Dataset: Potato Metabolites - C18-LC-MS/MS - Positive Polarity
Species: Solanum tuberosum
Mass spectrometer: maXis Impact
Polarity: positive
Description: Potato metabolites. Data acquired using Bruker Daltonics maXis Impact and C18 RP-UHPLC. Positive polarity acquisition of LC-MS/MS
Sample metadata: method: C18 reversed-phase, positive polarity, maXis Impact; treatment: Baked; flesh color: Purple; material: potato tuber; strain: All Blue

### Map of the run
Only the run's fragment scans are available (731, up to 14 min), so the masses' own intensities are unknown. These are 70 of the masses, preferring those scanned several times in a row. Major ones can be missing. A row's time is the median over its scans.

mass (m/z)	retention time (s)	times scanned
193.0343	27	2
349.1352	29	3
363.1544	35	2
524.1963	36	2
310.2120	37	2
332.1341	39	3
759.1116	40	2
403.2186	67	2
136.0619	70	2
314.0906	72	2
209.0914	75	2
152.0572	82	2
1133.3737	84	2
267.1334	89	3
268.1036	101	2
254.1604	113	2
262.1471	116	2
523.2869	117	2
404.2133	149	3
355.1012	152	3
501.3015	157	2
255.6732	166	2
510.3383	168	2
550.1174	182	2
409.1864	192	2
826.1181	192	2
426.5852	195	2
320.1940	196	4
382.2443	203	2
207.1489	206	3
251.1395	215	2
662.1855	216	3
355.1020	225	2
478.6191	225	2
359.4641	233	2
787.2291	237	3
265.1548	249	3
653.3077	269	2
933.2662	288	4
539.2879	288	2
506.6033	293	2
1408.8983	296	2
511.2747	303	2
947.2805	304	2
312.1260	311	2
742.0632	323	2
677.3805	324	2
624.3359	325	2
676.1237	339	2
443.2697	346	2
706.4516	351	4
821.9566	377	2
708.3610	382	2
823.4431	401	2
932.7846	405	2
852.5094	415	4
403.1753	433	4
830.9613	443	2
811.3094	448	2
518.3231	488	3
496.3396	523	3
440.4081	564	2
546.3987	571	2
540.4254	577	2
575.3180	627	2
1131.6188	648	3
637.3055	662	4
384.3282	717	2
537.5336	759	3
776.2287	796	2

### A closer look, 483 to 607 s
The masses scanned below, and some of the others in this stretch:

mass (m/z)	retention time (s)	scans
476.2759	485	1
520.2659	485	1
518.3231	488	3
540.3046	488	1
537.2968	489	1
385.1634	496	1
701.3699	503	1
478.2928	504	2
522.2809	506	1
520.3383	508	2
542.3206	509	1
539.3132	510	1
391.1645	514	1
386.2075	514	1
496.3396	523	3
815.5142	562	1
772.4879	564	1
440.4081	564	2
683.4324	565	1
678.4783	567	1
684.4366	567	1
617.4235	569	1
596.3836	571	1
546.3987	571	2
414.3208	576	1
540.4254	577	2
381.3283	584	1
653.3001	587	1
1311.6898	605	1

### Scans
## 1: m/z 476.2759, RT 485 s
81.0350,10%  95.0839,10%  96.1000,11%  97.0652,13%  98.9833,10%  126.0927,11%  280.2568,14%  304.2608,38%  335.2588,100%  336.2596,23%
LPE 18:3, C23H42NO7P, [M+H]+; lysophosphatidylethanolamine by its class-specific fragments.
Peak assignments: 335.2588 C21H35O3+; 126.0927 C7H12NO+; 98.9833 H4O4P+; 97.0652 C6H9O+

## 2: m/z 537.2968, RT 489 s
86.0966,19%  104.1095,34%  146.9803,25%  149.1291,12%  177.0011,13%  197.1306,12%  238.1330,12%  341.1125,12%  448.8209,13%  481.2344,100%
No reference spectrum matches. No formula scored well. Mass differences fit C4H8 to 481.2344. By mass alone: 86.0966 C5H12N+.

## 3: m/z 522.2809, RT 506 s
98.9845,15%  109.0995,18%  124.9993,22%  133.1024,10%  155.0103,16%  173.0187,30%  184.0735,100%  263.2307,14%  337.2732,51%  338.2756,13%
A weak lead: LPS 18:2, C24H44NO9P, [M+H]+. (p = 0.61).
Peak assignments: 337.2732 C21H37O3+; 184.0735 C5H15NO4P+; 155.0103 C3H8O5P+; 133.1024 C10H13+; 124.9993 C2H6O4P+; 98.9845 H4O4P+

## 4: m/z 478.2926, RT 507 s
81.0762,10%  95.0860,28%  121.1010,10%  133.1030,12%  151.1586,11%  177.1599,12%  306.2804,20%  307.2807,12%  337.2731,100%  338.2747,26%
Level 3: LPE 18:2 | C23H44NO7P | [M+H]+. The chain is known only by its carbons and double bonds.
Peak assignments: 337.2731 C21H37O3+; 306.2804 C20H36NO+; 121.1010 C9H13+; 95.0860 C7H11+

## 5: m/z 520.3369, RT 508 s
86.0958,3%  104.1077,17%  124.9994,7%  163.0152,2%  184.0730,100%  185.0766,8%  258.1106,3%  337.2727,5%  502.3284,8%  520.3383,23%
Level 3: LPC 18:2 | C26H50NO7P | [M+H]+.
Peak assignments: 520.3383 C26H51NO7P+ (precursor); 502.3284 C26H49NO6P+ loss of H2O; 337.2727 C21H37O3+; 184.0730 C5H15NO4P+; 124.9994 C2H6O4P+; 104.1077 C5H14NO+

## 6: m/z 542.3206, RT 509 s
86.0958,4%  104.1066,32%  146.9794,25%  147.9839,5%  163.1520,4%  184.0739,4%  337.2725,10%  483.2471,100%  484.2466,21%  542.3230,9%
Comes out with scan 5, and the two masses fit one molecule, C26H50NO7P, as [M+H]+ there and [M+Na]+ here. So this ion is probably C26H50NNaO7P+.
Peak assignments: 542.3230 C26H50NNaO7P+ (precursor); 484.2466 C22H40NNaO7P+ loss of C4H10; 483.2471 C23H41NaO7P+ loss of C3H9N; 104.1066 C5H14NO+; 86.0958 C5H12N+

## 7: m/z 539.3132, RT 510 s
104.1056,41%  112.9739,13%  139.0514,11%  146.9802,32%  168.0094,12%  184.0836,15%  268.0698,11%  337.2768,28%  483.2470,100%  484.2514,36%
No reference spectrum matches. No formula scored well. By mass alone: 104.1056 C5H14NO+. Commonly read as 104.1056 (choline), though other structures fit.

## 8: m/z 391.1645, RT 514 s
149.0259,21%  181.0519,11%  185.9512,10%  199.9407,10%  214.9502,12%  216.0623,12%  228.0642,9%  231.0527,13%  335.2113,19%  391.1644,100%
Tentative composition C21H24N2NaO4+. Another ion of the same compound would help confirm this.

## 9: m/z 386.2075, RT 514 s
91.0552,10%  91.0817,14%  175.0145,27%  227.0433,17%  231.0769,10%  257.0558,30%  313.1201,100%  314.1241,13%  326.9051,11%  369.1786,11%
Tentative composition C21H28N3O4+. (p = 0.53).
Peak assignments: 369.1786 C21H25N2O4+ loss of NH3; 313.1201 C17H17N2O4+ loss of C4H11N; 257.0558 C13H9N2O4+; 231.0769 C12H11N2O3+; 227.0433 C12H7N2O3+; 91.0552 C7H7+

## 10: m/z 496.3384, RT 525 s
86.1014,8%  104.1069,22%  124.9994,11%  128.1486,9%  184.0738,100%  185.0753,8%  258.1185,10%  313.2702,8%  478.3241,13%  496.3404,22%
[M+H]+ of LPC 16:0, C24H50NO7P (rule-based lipid annotation). The spectrum gives chain length, not branching or attachment site.
Peak assignments: 496.3404 C24H51NO7P+ (precursor); 184.0738 C5H15NO4P+; 124.9994 C2H6O4P+; 104.1069 C5H14NO+

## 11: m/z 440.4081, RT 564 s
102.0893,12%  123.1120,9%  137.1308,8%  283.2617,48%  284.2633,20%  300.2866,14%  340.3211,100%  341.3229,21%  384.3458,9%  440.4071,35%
Composition C27H54NO3+; not identified further. A better scan would help confirm this. (p = 0.91).
Peak assignments: 440.4071 C27H54NO3+ (precursor); 384.3458 C23H46NO3+ loss of C4H8; 340.3211 C21H42NO2+; 283.2617 C18H35O2+

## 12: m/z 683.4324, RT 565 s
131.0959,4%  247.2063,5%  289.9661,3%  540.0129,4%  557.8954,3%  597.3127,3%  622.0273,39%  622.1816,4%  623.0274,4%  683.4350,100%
Tentative composition C35H64NaO11+. Another ion of the same compound would help confirm this.

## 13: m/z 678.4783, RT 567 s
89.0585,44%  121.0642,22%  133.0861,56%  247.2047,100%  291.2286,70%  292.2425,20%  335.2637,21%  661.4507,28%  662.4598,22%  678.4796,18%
Tentative composition C35H68NO11+. (p = 0.78).
Peak assignments: 678.4796 C35H68NO11+ (precursor); 661.4507 C35H65O11+ loss of NH3; 247.2047 C17H27O+; 133.0861 C6H13O3+; 121.0642 C8H9O+; 89.0585 C4H9O2+

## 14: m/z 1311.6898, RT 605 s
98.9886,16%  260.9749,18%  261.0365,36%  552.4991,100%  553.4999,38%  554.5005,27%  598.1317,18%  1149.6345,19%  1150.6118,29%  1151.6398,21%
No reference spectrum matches. No formula scored well. Mass differences fit C6H10O5 to 1149.6345.

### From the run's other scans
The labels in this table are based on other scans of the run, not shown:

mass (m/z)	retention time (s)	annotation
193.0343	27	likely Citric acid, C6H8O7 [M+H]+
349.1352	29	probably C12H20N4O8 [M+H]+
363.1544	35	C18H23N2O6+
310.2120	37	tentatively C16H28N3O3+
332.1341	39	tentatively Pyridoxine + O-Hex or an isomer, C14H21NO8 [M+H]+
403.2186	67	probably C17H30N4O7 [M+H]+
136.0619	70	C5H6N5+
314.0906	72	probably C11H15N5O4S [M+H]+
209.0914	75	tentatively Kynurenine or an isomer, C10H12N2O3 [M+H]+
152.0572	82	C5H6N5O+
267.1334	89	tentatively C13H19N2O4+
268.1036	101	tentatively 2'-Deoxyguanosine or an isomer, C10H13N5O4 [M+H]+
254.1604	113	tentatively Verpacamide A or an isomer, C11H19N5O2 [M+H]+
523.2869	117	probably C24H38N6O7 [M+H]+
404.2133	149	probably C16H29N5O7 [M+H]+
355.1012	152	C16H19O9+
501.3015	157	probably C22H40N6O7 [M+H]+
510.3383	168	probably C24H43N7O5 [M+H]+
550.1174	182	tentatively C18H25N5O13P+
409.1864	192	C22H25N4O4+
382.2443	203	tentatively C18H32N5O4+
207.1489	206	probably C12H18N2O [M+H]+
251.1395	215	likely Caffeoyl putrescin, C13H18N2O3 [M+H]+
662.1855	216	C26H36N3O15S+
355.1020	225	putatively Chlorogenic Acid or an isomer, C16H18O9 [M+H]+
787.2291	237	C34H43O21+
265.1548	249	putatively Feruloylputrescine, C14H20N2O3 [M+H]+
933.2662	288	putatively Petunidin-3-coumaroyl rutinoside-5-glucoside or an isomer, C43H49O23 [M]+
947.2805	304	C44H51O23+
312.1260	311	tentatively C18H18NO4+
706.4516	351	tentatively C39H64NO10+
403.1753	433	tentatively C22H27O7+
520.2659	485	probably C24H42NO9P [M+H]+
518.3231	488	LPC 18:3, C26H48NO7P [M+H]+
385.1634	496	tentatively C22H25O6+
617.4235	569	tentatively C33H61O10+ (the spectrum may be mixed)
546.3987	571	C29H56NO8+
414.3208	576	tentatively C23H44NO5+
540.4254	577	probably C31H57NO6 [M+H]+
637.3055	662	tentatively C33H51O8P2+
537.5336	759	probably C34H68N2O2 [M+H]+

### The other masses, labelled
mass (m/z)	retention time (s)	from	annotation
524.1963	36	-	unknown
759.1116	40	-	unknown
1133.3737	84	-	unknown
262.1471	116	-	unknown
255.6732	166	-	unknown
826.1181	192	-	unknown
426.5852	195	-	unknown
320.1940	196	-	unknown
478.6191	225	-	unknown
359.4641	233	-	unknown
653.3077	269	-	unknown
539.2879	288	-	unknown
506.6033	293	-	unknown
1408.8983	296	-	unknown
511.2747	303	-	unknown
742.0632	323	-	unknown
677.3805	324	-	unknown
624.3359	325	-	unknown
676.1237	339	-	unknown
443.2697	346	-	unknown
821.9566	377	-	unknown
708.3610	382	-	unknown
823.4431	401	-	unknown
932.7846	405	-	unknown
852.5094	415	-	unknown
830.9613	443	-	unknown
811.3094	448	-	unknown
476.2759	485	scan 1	LPE 18:3, C23H42NO7P [M+H]+
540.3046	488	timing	probably [M+Na]+ of the molecule that gives 518.3231 (LPC 18:3)
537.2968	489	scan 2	unknown
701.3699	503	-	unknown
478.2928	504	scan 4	LPE 18:2, C23H44NO7P [M+H]+
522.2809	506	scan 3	tentatively LPS 18:2, C24H44NO9P [M+H]+
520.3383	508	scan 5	LPC 18:2, C26H50NO7P [M+H]+
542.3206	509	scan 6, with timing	probably [M+Na]+ of the molecule that gives 520.3383 (LPC 18:2)
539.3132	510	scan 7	unknown
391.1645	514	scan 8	tentatively C21H24N2NaO4+
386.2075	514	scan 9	tentatively C21H28N3O4+
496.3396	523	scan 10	LPC 16:0, C24H50NO7P [M+H]+
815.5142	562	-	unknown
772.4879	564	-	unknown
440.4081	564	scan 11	probably C27H54NO3+
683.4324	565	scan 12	tentatively C35H64NaO11+
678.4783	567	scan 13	tentatively C35H68NO11+
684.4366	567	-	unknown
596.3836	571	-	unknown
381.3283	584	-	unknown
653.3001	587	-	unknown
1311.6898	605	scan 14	unknown
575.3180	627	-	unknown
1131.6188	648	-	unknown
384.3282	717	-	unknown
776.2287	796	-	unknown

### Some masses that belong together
- At 488 s, 2 masses probably come from one molecule, LPC 18:3 (C26H48NO7P): 518.3231 [M+H]+ and 540.3046 [M+Na]+.
- At 508 s, 2 masses probably come from one molecule, LPC 18:2 (C26H50NO7P): 520.3383 [M+H]+ and 542.3206 [M+Na]+.